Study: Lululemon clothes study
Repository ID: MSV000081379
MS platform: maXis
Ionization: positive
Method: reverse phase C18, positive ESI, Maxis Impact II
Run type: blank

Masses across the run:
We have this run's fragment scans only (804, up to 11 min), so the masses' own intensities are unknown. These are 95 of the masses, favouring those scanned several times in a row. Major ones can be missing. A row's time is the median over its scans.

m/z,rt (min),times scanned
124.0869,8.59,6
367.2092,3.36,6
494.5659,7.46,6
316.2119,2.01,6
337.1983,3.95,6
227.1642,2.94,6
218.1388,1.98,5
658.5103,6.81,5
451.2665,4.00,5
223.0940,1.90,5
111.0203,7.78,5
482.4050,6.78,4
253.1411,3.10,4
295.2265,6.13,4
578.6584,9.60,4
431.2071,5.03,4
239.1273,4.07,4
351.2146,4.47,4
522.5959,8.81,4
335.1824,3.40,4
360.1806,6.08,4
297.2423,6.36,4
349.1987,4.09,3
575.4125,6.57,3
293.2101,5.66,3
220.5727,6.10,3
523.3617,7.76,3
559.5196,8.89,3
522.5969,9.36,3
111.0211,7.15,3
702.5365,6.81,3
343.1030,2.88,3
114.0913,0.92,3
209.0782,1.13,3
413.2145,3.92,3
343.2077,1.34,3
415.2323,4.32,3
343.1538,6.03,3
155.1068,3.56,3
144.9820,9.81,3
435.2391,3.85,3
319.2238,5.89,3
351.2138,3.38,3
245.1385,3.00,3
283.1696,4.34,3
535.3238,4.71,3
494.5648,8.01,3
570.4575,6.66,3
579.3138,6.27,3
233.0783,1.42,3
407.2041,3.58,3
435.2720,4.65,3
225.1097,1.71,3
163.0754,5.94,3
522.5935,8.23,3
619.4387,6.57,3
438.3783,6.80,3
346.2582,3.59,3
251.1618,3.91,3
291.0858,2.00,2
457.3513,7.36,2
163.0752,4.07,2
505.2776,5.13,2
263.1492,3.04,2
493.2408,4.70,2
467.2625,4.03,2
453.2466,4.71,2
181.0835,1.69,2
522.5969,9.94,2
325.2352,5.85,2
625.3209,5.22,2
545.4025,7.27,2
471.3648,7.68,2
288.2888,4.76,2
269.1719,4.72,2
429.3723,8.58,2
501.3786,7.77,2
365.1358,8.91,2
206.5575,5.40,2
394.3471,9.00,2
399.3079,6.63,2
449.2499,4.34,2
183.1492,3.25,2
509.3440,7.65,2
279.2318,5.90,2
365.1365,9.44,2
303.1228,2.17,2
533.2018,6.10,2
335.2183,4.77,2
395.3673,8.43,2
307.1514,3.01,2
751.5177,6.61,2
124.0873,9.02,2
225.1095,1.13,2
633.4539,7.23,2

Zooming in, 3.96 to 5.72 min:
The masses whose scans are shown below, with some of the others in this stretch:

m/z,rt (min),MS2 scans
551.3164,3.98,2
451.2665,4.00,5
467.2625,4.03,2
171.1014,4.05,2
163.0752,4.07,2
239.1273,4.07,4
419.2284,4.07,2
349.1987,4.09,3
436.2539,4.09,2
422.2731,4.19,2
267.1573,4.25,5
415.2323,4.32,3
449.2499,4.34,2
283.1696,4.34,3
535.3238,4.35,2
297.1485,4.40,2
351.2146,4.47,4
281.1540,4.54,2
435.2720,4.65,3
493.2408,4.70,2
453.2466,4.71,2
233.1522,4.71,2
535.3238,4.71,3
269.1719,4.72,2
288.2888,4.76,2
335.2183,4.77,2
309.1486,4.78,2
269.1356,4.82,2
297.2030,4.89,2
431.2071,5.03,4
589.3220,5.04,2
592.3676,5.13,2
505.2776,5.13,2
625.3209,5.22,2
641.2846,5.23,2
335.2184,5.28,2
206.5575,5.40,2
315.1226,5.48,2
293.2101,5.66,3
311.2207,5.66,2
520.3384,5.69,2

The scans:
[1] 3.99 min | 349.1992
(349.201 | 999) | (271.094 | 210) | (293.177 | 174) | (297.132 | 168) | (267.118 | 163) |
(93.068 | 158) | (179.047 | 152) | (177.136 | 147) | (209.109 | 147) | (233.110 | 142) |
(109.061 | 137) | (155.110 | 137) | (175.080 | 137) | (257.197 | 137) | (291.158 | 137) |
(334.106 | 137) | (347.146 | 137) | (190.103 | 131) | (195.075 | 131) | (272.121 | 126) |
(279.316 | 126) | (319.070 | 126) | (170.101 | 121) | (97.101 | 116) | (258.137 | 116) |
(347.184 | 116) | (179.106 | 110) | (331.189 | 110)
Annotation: Tentative composition C20H29O5+. A better scan would help confirm this. Much of the strong signal is not assigned to this ion.

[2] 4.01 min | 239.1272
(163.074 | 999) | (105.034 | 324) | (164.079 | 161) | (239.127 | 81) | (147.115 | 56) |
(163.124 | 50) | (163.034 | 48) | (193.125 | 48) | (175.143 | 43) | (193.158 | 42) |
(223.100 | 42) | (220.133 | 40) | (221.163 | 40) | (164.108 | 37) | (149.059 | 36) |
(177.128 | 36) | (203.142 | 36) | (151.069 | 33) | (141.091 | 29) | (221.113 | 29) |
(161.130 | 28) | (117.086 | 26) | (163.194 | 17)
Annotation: Likely formula C13H18O4 ([M+H]+, ion C13H19O4+). A better scan would help confirm this.
Assigned peaks: 239.127 C13H19O4+ (precursor); 193.125 C12H17O2+; 163.074 C10H11O2+; 147.115 C11H15+; 105.034 C7H5O+
Ranked candidates for C13H18O4 [M+H]+: 1-(2-hydroxypropoxy)propan-2-yl benzoate, CC(O)COCC(C)OC(=O)c1ccccc1: 17%; 1-(1-hydroxypropan-2-yloxy)propan-2-yl benzoate, CC(CO)OCC(C)OC(=O)c1ccccc1: 8%; 2-(2-hydroxypropoxy)propyl benzoate, CC(O)COC(C)COC(=O)c1ccccc1: 8%; 3-(3-hydroxypropoxy)propyl benzoate, O=C(OCCCOCCCO)c1ccccc1: 5%; 2-(1-hydroxypropan-2-yloxy)propyl benzoate, CC(CO)OC(C)COC(=O)c1ccccc1: 4%; other: 58%

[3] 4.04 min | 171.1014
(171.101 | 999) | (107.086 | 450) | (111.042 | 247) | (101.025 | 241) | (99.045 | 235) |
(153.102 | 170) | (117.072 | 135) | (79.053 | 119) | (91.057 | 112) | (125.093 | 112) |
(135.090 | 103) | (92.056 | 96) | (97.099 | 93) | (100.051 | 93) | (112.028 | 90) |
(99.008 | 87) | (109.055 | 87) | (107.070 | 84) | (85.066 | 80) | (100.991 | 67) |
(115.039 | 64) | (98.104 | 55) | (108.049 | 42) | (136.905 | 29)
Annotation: Tentative composition C9H15O3+.
Assigned peaks: 171.101 C9H15O3+ (precursor); 115.039 C5H7O3+; 111.042 C6H7O2+; 107.086 C8H11+; 107.070 C4H11O3+; 101.025 C4H5O3+; 99.045 C5H7O2+; 99.008 C4H3O3+; 85.066 C5H9O+; 79.053 C6H7+
Ranked candidates for C9H14O3 [M+H]+: 5-methyl-3-(2-oxobutyl)-dihydrofuran-2-one, CCC(=O)CC1CC(C)OC1=O: 14%; 3-(1-Hydroxy-2-methylproyl)-4-methyl-2(5H)-furanone, CC1=C(C(O)C(C)C)C(=O)OC1: 8%; 2-hydroxybicyclo[3.2.1]octane-1-carboxylic acid, O=C(O)C12CCC(CCC1O)C2: 5%; other: 73%

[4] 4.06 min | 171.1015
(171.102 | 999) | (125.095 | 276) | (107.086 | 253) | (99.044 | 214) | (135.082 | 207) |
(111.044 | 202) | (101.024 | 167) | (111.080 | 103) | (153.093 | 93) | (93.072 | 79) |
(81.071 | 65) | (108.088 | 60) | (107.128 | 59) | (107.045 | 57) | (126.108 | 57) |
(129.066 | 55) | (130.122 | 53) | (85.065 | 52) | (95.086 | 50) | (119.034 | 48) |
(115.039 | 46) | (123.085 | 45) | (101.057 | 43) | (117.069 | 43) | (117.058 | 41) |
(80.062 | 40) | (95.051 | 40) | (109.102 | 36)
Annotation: Composition C9H15O3+; not identified further.
Assigned peaks: 171.102 C9H15O3+ (precursor); 135.082 C9H11O+; 125.095 C8H13O+; 117.069 C9H9+; 115.039 C5H7O3+; 111.080 C7H11O+; 111.044 C6H7O2+; 109.102 C8H13+; 107.086 C8H11+; 101.024 C4H5O3+; 99.044 C5H7O2+; 95.086 C7H11+; 93.072 C7H9+; 85.065 C5H9O+; 81.071 C6H9+

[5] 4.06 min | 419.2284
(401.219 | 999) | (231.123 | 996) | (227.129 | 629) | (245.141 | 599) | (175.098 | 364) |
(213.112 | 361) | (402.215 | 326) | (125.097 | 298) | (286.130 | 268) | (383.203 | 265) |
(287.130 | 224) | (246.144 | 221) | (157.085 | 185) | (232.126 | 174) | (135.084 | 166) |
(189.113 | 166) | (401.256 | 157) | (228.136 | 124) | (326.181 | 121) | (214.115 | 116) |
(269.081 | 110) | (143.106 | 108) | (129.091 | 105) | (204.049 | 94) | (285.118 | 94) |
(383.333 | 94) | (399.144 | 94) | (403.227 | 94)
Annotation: Tentative composition C20H35O9+.
Assigned peaks: 401.219 C20H33O8+; 383.203 C20H31O7+; 287.130 C17H19O4+; 285.118 C10H21O9+; 245.141 C12H21O5+; 231.123 C11H19O5+; 227.129 C12H19O4+; 213.112 C11H17O4+; 189.113 C9H17O4+; 175.098 C8H15O4+; 157.085 C8H13O3+; 143.106 C8H15O2+; 129.091 C7H13O2+; 125.097 C8H13O+

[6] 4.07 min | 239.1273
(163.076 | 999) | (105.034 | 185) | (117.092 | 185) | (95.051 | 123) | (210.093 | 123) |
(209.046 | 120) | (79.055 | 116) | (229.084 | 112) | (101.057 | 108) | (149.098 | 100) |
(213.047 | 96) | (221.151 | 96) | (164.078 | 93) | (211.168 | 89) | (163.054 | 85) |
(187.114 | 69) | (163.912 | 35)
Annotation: Likely formula C13H18O4 ([M+H]+, ion C13H19O4+).
Assigned peaks: 163.076 C10H11O2+; 149.098 C10H13O+; 117.092 C6H13O2+; 105.034 C7H5O+; 79.055 C6H7+
Ranked candidates for C13H18O4 [M+H]+: 1-(2-hydroxypropoxy)propan-2-yl benzoate, CC(O)COCC(C)OC(=O)c1ccccc1: 38%; 1-(1-hydroxypropan-2-yloxy)propan-2-yl benzoate, CC(CO)OCC(C)OC(=O)c1ccccc1: 7%; other: 55%

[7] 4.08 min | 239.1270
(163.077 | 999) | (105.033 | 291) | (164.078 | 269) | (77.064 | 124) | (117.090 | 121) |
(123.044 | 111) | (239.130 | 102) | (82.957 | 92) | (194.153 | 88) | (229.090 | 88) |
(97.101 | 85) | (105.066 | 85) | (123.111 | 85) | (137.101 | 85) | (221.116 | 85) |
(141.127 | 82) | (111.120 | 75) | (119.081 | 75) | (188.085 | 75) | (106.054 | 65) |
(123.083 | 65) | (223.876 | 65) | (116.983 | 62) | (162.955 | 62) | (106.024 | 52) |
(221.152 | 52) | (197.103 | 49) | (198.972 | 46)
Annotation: Likely formula C13H18O4 ([M+H]+, ion C13H19O4+).
Assigned peaks: 239.130 C13H19O4+ (precursor); 221.116 C13H17O3+; 163.077 C10H11O2+; 141.127 C9H17O+; 123.044 C7H7O2+; 117.090 C6H13O2+; 105.033 C7H5O+; 97.101 C7H13+
Ranked candidates for C13H18O4 [M+H]+: 1-(2-hydroxypropoxy)propan-2-yl benzoate, CC(O)COCC(C)OC(=O)c1ccccc1: 38%; 1-(1-hydroxypropan-2-yloxy)propan-2-yl benzoate, CC(CO)OCC(C)OC(=O)c1ccccc1: 9%; other: 53%

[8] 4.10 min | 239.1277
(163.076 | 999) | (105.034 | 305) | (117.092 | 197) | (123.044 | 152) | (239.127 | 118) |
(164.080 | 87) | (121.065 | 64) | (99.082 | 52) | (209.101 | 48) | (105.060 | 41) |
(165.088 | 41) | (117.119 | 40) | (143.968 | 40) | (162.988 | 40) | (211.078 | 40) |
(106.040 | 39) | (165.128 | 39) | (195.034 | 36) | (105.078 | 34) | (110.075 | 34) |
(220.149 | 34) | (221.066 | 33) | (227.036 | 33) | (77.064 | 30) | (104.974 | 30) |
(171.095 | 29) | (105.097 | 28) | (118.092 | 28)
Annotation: Likely formula C13H18O4 ([M+H]+, ion C13H19O4+).
Assigned peaks: 239.127 C13H19O4+ (precursor); 163.076 C10H11O2+; 123.044 C7H7O2+; 121.065 C8H9O+; 117.092 C6H13O2+; 105.034 C7H5O+; 99.082 C6H11O+

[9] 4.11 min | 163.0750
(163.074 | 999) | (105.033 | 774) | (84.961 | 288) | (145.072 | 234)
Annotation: Tentative composition C10H11O2+. Possibly formed in the source.
Assigned peaks: 163.074 C10H11O2+ (precursor); 105.033 C7H5O+

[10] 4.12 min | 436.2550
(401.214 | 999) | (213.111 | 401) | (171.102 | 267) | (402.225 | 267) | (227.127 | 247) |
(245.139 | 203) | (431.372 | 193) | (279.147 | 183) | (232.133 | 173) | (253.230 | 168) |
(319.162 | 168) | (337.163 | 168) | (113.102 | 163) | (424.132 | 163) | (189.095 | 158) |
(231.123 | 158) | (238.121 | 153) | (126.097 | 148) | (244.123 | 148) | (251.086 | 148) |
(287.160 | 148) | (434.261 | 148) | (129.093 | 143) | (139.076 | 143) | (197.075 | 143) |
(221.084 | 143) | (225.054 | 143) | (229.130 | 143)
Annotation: Tentative composition C20H38NO9+.
Assigned peaks: 401.214 C20H33O8+; 337.163 C18H25O6+; 245.139 C12H21O5+; 238.121 C16H16NO+; 232.133 C14H18NO2+; 231.123 C11H19O5+; 227.127 C12H19O4+; 225.054 C14H9O3+; 213.111 C11H17O4+; 171.102 C9H15O3+; 139.076 C8H11O2+

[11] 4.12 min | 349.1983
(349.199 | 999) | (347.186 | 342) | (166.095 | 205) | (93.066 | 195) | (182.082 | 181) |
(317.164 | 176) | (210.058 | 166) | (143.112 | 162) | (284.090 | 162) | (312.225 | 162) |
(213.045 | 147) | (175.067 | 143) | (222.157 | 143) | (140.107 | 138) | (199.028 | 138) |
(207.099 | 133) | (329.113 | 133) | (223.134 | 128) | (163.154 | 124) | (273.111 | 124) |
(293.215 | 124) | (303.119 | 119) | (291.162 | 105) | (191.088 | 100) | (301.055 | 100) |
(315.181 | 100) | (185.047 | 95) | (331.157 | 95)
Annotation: Tentative composition C20H29O5+. A better scan would help confirm this. Much of the strong signal is not assigned to this ion.

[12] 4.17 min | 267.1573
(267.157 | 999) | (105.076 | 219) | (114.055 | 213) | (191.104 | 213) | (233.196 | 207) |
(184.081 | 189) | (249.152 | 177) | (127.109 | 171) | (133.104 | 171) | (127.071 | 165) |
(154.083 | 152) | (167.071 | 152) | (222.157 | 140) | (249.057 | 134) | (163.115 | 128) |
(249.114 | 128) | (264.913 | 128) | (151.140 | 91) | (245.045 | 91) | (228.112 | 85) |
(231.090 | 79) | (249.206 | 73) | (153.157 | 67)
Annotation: Tentative composition C15H23O4+. A better scan would help confirm this. Much of the strong signal is not assigned to this ion.

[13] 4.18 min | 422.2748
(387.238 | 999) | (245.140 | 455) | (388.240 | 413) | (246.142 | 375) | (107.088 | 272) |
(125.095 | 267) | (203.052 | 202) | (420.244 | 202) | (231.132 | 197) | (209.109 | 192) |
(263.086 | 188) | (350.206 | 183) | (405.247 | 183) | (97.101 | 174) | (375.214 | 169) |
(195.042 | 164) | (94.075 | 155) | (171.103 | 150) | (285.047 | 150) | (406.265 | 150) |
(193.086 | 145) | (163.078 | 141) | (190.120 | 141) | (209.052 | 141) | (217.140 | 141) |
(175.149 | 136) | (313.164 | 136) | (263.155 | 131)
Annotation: Tentative composition C21H38F2NO5+. A better scan would help confirm this.
Assigned peaks: 405.247 C21H35F2O5+; 387.238 C21H33F2O4+; 245.140 C12H21O5+; 171.103 C9H15O3+; 163.078 C7H12FO3+; 125.095 C8H13O+; 107.088 C5H12FO+; 97.101 C7H13+
Ranked candidates for C21H34F2O5 [M+NH4]+: cobiprostone, CCC(C)CC(F)(F)C1(O)CCC2C(CC(=O)C2CCCCCCC(=O)O)O1: 30%; other: 70%

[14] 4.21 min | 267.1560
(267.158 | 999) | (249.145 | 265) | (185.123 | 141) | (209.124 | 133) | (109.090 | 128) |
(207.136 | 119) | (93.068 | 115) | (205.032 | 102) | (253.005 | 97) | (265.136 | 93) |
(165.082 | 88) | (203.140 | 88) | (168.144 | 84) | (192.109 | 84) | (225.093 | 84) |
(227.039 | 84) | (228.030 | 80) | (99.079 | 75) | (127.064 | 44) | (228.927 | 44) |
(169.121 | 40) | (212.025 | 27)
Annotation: Tentative composition C15H23O4+. A better scan would help confirm this.

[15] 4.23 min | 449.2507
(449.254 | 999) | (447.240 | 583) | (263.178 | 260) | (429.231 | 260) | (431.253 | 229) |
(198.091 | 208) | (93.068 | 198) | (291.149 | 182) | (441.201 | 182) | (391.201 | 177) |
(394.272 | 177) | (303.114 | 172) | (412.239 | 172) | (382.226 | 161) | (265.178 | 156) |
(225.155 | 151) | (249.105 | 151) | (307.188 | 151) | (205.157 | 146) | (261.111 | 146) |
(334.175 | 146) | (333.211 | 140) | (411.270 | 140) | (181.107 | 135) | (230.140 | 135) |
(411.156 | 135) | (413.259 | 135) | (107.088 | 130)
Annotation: Tentative composition C25H37O7+. A better scan would help confirm this. Much of the strong signal is not assigned to this ion.

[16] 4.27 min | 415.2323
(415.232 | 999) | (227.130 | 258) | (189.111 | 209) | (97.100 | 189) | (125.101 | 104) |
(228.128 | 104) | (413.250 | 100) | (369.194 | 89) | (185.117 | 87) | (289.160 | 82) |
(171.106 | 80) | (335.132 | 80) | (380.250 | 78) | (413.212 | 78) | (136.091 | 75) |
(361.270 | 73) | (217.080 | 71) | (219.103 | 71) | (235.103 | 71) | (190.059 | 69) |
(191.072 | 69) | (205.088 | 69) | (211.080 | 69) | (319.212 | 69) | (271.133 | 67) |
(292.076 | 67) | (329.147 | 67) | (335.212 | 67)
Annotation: Composition C21H35O8+; not identified further. A better scan would help confirm this.

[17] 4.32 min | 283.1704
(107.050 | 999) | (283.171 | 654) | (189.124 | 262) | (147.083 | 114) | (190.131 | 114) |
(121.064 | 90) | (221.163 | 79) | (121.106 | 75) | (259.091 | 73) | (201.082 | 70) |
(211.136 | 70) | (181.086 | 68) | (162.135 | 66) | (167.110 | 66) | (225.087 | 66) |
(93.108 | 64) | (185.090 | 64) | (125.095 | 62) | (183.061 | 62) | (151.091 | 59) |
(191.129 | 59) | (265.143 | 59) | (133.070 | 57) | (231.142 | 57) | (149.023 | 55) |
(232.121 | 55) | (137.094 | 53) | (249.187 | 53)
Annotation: Likely formula C19H22O2 ([M+H]+, ion C19H23O2+). A better scan would help confirm this.
Assigned peaks: 283.171 C19H23O2+ (precursor); 125.095 C8H13O+; 121.064 C8H9O+; 107.050 C7H7O+

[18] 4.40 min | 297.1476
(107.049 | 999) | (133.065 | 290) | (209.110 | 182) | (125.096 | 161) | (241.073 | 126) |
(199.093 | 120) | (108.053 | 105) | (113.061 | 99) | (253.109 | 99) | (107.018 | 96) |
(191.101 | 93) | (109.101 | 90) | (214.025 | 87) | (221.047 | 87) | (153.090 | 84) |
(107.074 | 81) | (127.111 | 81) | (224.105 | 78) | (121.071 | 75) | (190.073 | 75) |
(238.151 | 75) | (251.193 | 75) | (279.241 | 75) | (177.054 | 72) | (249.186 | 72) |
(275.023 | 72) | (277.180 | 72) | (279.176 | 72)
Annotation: Composition C19H21O3+; not identified further.
Assigned peaks: 177.054 C10H9O3+; 153.090 C9H13O2+; 133.065 C9H9O+; 127.111 C8H15O+; 125.096 C8H13O+; 113.061 C6H9O2+; 109.101 C8H13+; 107.049 C7H7O+

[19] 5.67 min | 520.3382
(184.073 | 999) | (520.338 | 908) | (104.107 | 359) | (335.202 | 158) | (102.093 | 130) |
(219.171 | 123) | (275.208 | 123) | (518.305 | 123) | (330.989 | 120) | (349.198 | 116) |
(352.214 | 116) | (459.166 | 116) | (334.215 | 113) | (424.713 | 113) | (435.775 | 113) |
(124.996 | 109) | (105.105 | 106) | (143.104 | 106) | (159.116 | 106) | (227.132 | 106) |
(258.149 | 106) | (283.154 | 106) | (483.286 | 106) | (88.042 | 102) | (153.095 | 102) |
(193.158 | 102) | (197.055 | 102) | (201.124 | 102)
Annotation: [M+H]+ of LPC 18:2, C26H50NO7P (rule-based lipid annotation).
Assigned peaks: 520.338 C26H51NO7P+ (precursor); 335.202 C16H32O5P+; 334.215 C16H33NO4P+; 193.158 C13H21O+; 184.073 C5H15NO4P+; 159.116 C12H15+; 104.107 C5H14NO+; 102.093 C5H12NO+

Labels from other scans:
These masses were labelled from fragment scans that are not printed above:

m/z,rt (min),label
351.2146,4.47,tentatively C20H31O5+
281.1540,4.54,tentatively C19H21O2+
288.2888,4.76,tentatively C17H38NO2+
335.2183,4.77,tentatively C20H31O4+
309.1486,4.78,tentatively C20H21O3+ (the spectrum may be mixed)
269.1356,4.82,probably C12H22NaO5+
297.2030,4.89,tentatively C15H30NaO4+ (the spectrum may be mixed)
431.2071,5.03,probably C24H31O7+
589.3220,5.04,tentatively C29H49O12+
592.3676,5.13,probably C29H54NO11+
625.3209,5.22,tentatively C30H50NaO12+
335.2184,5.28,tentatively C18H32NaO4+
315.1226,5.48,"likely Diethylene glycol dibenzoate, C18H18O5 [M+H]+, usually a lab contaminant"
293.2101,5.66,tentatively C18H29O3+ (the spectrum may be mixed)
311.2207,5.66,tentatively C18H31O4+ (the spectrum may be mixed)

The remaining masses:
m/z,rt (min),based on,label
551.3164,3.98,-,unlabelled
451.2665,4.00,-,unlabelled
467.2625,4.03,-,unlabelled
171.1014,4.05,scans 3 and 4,tentatively C9H15O3+
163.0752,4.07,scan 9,tentatively C10H11O2+
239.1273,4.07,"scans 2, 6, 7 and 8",probably C13H18O4 [M+H]+
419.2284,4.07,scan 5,tentatively C20H35O9+
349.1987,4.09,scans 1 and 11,tentatively C20H29O5+ (the spectrum may be mixed)
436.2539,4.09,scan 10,tentatively C20H38NO9+
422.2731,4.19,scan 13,tentatively C21H38F2NO5+
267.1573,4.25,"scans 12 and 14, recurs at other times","tentatively C15H23O4+ (the spectrum may be mixed) (perhaps background, or a peak's tail)"
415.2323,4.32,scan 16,probably C21H35O8+
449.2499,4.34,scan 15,tentatively C25H37O7+ (the spectrum may be mixed)
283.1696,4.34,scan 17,probably C19H22O2 [M+H]+
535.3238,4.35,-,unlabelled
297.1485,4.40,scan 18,C19H21O3+
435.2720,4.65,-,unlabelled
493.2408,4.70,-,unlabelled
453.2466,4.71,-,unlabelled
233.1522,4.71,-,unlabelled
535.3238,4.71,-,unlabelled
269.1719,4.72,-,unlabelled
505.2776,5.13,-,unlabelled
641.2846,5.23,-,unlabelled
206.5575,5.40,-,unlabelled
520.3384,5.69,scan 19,"LPC 18:2, C26H50NO7P [M+H]+"